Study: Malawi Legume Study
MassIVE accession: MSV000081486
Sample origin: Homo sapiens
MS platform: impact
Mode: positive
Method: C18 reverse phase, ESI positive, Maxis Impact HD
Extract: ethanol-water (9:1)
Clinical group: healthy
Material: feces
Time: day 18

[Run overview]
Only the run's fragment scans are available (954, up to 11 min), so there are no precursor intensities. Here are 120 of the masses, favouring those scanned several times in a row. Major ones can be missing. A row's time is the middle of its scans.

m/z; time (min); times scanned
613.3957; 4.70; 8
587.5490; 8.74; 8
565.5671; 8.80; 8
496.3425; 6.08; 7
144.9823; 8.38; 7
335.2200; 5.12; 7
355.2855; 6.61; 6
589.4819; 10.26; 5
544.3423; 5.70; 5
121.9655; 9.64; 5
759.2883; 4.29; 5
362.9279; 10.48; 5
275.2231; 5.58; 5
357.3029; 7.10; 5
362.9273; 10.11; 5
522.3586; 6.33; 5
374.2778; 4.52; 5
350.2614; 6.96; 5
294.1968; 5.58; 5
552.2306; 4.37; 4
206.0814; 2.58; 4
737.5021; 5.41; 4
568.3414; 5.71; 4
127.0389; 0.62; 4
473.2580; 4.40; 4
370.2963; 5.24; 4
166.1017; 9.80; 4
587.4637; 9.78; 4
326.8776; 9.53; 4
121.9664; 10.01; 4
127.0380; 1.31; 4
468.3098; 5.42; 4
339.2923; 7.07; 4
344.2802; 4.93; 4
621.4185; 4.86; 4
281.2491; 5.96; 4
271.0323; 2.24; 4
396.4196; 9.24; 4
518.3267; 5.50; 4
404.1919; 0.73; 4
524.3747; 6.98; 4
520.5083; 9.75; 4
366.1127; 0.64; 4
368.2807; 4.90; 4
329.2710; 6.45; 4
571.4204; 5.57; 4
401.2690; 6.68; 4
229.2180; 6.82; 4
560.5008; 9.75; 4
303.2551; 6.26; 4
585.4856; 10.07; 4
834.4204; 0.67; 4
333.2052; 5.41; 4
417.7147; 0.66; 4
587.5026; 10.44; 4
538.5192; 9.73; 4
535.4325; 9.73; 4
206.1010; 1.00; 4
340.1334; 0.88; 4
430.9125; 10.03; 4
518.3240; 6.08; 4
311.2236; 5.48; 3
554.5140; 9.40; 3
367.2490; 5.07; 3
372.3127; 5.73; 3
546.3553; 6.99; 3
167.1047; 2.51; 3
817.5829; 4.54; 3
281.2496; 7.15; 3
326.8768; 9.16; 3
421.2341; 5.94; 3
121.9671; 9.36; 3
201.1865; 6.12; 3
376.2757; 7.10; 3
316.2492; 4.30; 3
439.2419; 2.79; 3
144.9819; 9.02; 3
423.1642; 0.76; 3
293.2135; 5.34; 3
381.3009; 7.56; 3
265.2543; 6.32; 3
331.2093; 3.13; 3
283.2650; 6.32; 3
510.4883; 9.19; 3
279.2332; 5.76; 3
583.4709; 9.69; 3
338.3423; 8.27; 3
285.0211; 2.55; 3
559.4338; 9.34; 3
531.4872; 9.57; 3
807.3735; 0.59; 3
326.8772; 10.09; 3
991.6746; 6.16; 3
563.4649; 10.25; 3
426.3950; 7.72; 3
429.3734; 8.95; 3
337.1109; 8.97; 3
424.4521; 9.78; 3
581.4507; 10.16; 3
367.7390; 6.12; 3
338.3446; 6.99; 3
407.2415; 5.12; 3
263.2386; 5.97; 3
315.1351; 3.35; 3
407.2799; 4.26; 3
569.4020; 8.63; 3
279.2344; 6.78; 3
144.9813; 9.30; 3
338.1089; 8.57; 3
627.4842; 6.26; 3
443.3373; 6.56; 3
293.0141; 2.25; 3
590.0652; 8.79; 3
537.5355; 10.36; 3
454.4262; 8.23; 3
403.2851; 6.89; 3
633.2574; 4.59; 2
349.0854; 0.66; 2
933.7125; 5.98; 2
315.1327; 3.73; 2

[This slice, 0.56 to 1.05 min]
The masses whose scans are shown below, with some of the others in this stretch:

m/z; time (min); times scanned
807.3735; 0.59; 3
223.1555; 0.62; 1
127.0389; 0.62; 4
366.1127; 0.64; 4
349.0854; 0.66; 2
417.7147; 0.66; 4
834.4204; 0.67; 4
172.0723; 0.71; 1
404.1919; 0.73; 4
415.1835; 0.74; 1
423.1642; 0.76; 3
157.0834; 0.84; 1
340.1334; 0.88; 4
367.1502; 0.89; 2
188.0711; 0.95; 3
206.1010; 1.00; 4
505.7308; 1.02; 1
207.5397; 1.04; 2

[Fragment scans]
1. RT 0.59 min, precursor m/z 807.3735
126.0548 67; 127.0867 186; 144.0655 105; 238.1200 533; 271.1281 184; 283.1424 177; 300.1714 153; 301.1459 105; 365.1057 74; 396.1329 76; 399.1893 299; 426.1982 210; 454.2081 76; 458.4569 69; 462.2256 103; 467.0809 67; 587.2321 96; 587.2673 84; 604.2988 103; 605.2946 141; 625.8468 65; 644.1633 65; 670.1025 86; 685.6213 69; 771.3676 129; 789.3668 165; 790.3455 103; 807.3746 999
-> Mass differences fit NH3 to 790.3455, H2O to 789.3668, C8H13NO5 to 604.2988.

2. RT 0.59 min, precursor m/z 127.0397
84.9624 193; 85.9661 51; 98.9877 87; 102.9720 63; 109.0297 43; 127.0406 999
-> Mass differences fit H2O to 109.0297. Best ion formula, uncertain: C6H7O3+.

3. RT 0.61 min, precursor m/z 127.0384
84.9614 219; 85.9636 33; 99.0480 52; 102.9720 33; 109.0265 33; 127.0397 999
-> Best ion formula, uncertain: C6H7O3+. This scan alone may not settle the call.

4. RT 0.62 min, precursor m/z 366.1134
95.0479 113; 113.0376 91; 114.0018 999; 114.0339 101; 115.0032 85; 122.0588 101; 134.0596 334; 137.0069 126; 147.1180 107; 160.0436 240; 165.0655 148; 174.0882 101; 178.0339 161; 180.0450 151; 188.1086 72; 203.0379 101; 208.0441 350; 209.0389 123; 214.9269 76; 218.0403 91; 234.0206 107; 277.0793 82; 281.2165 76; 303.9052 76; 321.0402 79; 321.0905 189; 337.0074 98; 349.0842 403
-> Mass differences fit CH3NO to 321.0905. Assigned ions: 349.0842 C16H17N2O5S+, 114.0018 C4H4NOS+. [M+H]+ of C16H19N3O5S; probably Amoxicillin, CC1(C)SC2C(NC(=O)C(N)c3ccc(O)cc3)C(=O)N2C1C(=O)O or a near isomer. Estimated probability 0.81. Likely class: Peptidomimetics.

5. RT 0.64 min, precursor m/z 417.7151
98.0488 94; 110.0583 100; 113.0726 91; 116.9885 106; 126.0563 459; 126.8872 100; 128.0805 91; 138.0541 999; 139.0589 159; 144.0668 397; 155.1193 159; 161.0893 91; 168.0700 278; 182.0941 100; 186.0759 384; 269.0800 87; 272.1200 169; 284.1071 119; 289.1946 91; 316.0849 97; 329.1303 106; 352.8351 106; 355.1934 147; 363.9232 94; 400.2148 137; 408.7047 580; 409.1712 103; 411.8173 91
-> Small ions: 113.0726 C5H9N2O+.

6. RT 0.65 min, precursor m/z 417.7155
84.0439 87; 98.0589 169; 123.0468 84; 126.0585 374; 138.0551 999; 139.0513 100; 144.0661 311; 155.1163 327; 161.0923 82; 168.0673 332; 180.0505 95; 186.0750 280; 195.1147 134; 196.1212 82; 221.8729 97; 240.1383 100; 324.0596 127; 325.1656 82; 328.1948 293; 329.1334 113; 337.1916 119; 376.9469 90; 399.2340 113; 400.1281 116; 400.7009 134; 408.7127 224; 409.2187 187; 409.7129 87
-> Unassigned.

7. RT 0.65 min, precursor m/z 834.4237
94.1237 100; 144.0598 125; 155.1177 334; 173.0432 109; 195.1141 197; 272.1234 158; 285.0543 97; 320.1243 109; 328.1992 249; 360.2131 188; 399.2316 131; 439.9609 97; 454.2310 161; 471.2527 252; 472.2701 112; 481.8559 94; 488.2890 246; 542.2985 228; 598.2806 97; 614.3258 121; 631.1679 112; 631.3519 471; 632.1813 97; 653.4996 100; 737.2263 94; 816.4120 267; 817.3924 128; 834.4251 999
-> Mass differences fit NH3 to 817.3924, H2O to 816.4120, C8H13NO5 to 631.3519.

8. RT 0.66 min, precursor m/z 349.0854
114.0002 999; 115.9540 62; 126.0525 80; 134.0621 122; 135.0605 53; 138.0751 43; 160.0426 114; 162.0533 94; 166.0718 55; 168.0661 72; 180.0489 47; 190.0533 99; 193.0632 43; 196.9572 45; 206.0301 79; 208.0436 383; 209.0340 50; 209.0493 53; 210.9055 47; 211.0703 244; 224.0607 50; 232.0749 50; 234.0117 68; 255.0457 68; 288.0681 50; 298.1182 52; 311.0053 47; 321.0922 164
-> Appears at about the same time as scan 4, and together they fit one molecule, C16H19N3O5S, as [M+H]+ there and [M+H-NH3]+ here. That would make the ion C16H17N2O5S+.

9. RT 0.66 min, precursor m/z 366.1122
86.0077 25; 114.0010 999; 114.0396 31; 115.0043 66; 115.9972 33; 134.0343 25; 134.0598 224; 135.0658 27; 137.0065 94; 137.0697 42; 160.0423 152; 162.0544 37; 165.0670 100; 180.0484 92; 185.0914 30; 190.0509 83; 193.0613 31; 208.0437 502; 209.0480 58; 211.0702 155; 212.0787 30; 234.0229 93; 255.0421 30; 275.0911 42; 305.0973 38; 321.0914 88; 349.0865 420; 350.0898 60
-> Level 3: C16H19N3O5S | [M+H]+ | Amoxicillin or isomer | CC1(C)SC2C(NC(=O)C(N)c3ccc(O)cc3)C(=O)N2C1C(=O)O

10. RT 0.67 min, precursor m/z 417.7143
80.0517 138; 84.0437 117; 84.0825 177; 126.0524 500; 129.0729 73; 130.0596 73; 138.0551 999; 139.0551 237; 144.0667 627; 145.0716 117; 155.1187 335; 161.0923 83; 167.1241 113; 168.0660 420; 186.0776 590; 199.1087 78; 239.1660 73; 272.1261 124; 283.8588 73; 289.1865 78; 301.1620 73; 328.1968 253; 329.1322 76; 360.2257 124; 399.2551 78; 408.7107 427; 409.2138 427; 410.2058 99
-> Small ions: 84.0825 C5H10N+, 80.0517 C5H6N+. Possible markers: 84.0825 (lysine or pipecolate immonium).

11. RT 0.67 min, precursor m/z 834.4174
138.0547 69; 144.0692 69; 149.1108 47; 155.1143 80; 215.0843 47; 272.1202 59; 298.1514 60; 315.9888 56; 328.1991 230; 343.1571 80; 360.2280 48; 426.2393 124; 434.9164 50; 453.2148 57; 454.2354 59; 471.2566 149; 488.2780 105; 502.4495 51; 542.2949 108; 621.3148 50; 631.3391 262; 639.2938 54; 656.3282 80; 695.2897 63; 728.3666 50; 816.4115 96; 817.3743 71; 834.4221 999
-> Mass differences fit H2O to 816.4115, C8H13NO5 to 631.3391.

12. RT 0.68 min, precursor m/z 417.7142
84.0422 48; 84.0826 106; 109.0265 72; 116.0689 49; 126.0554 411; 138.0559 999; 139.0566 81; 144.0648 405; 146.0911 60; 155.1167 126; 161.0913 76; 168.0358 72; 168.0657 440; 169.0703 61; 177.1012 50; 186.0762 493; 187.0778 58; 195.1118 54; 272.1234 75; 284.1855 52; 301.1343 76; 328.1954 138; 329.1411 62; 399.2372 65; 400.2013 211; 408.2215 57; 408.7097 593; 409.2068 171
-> Small ions: 161.0913 C6H13N2O3+, 84.0826 C5H10N+.

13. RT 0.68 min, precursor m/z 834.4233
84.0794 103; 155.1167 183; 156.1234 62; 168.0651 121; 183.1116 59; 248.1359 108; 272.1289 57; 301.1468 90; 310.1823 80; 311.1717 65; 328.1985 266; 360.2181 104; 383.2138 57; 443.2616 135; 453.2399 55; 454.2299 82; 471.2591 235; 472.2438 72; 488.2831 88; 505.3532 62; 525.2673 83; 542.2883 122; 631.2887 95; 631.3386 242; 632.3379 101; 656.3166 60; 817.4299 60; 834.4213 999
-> Mass differences fit C8H13NO5 to 631.3386. Small ions: 84.0794 C5H10N+. Possible markers: 84.0794 (lysine or pipecolate immonium).

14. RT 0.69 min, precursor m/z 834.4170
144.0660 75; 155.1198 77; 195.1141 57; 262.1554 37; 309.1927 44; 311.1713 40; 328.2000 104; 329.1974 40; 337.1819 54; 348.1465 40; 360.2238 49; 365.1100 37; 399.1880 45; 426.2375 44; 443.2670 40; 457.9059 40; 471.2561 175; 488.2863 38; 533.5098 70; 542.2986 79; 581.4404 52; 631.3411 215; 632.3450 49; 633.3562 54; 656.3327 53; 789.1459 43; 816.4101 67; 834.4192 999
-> Mass differences fit H2O to 816.4101, C8H13NO5 to 631.3411.

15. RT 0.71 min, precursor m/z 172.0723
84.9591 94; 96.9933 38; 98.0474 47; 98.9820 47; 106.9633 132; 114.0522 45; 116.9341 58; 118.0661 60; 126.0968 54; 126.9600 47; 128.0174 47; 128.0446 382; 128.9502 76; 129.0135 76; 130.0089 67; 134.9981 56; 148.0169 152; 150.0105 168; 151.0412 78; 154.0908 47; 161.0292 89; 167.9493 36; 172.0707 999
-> Fragments: 128.0446 C4H6N3O2+, 96.9933 C4HO3+. Tentatively Metronidazole, Cc1ncc([N+](=O)[O-])n1CCO (C6H9N3O3, [M+H]+).

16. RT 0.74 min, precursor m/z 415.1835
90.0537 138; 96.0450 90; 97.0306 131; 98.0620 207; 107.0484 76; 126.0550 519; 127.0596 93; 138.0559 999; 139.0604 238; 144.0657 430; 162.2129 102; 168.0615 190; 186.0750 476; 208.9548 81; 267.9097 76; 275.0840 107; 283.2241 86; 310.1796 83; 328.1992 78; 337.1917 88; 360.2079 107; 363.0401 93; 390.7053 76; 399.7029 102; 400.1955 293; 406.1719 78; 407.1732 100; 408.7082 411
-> Small ions: 98.0620 C5H8NO+, 97.0306 C5H5O2+, 90.0537 C3H8NO2+.

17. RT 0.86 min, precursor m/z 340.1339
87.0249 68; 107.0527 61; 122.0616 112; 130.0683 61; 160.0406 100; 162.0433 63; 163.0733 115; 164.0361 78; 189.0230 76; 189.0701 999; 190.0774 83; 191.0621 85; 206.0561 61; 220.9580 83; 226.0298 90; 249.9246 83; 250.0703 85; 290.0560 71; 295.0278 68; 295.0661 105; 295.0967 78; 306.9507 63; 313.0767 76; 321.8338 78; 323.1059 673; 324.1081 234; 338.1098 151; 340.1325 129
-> Mass differences fit NH3 to 323.1059. Assigned ions: 323.1059 C15H19N2O4S+, 189.0701 C7H13N2O2S+, 163.0733 C5H11N2O4+, 122.0616 C7H8NO+. Likely CC1(C)SC(CNC(=O)C(N)c2ccc(O)cc2)NC1C(=O)O (C15H21N3O4S, [M+H]+). Estimated probability 0.83.
Possible structures for C15H21N3O4S [M+H]+ (probability):
  CC1(C)SC(CNC(=O)C(N)c2ccc(O)cc2)NC1C(=O)O 0.83
  not listed 0.17

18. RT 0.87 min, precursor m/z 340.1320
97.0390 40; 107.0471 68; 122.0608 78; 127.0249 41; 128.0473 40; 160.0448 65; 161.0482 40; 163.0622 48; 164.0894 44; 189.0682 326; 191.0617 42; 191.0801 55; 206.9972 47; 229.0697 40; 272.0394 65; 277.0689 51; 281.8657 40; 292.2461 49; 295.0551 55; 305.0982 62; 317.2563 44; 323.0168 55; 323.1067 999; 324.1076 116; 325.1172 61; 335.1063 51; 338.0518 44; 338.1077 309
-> Mass differences fit NH3 to 323.1067. Fragment formulas: 323.1067 C15H19N2O4S+, 160.0448 C6H10NO2S+, 122.0608 C7H8NO+, 107.0471 C2H7N2O3+. Likely CC1(C)SC(CNC(=O)C(N)c2ccc(O)cc2)NC1C(=O)O (C15H21N3O4S, [M+H]+). Estimated probability 0.77.
Possible structures for C15H21N3O4S [M+H]+ (probability):
  CC1(C)SC(CNC(=O)C(N)c2ccc(O)cc2)NC1C(=O)O 0.77
  not listed 0.23

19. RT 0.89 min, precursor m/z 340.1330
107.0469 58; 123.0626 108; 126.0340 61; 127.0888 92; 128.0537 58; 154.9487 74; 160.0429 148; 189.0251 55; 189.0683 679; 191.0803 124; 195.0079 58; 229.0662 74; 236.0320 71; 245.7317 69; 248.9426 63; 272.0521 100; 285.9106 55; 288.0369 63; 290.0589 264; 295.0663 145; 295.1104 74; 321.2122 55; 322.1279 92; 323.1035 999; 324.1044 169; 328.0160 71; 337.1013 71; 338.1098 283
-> Assigned product ions: 229.0662 C9H13N2O3S+, 191.0803 C10H11N2O2+, 160.0429 C6H10NO2S+, 127.0888 C6H11N2O+. Best ion formula, uncertain: C15H22N3O4S+.

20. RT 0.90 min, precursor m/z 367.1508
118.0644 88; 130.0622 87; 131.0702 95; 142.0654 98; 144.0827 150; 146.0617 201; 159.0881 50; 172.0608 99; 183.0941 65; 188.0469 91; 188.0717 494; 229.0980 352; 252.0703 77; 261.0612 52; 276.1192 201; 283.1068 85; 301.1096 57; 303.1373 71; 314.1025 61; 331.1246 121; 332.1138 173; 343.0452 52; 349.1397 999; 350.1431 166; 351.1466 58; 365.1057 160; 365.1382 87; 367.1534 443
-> Mass differences fit H2O to 349.1397, H2O + NH3 to 332.1138. Best ion formula, uncertain: C17H23N2O7+. This scan alone may not settle the call. Estimated probability 0.75.
Possible structures for C17H22N2O7 [M+H]+ (probability):
  N-(1-Deoxy-1-fructosyl)tryptophan, O=C(O)C(Cc1c[nH]c2ccccc12)NCC1(O)OC(CO)C(O)C1O 0.22
  O=C(O)C(Cc1c[nH]c2ccccc12)NCC1(O)OCC(O)C(O)C1O 0.05
  O=C(O)C(Cc1c[nH]c2ccccc12)NC1OC(CO)C(O)C(O)C1O 0.03
  not listed 0.70

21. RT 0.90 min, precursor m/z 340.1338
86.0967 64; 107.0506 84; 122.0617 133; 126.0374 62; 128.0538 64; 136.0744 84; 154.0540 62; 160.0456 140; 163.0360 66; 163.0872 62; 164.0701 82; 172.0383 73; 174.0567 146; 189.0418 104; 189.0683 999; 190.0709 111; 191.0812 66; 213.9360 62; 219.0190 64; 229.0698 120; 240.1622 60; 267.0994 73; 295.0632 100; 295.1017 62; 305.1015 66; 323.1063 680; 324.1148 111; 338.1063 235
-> Mass differences fit NH3 to 323.1063. Assigned ions: 323.1063 C15H19N2O4S+, 174.0567 C10H8NO2+. Best ion formula, uncertain: C15H22N3O4S+. Estimated probability 0.66.
Possible structures for C15H21N3O4S [M+H]+ (probability):
  CC1(C)SC(CNC(=O)C(N)c2ccc(O)cc2)NC1C(=O)O 0.39
  CC1(C)SC(C(N)C(=O)NCc2cccc(O)c2)NC1C(=O)O (in silico) 0.04
  not listed 0.57

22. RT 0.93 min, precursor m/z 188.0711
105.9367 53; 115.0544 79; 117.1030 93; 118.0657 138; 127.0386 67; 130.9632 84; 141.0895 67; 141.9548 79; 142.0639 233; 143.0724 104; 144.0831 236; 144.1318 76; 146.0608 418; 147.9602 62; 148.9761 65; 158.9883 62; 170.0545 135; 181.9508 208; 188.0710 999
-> Mass differences fit C2H2O to 146.0608. Fragments: 146.0608 C9H8NO+, 144.0831 C10H10N+, 118.0657 C8H8N+, 115.0544 C9H7+. The ion is C11H10NO2+.

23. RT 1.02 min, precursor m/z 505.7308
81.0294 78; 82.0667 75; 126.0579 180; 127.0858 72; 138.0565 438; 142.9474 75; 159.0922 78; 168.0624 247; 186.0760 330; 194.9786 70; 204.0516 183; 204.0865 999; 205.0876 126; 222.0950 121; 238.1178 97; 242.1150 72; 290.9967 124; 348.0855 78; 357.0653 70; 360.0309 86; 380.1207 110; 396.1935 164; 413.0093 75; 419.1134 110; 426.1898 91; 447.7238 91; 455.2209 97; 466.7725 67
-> Small ions: 82.0667 C5H8N+.

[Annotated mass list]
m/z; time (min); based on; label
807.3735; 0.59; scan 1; unassigned
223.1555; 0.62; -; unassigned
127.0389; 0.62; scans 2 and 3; tentatively C6H7O3+
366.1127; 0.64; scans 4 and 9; likely Amoxicillin or an isomer, C16H19N3O5S [M+H]+
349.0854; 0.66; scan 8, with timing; probably [M+H-NH3]+ of the molecule that gives 366.1127 (likely Amoxicillin or an isomer)
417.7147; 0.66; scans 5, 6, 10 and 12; unassigned
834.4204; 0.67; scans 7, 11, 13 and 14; unassigned
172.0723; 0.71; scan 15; tentatively Metronidazole, C6H9N3O3 [M+H]+
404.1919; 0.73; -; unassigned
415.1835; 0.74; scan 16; unassigned
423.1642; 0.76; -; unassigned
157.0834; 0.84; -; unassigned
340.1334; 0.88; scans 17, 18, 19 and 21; likely CC1(C)SC(CNC(=O)C(N)c2ccc(O)cc2)NC1C(=O)O, C15H21N3O4S [M+H]+
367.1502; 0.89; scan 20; tentatively C17H23N2O7+
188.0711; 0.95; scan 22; probably C11H10NO2+
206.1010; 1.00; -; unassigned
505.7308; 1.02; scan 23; unassigned
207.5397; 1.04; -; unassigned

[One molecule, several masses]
- At 0.64 min, 2 masses probably come from one molecule, likely Amoxicillin or an isomer (C16H19N3O5S): 366.1127 [M+H]+ and 349.0854 [M+H-NH3]+.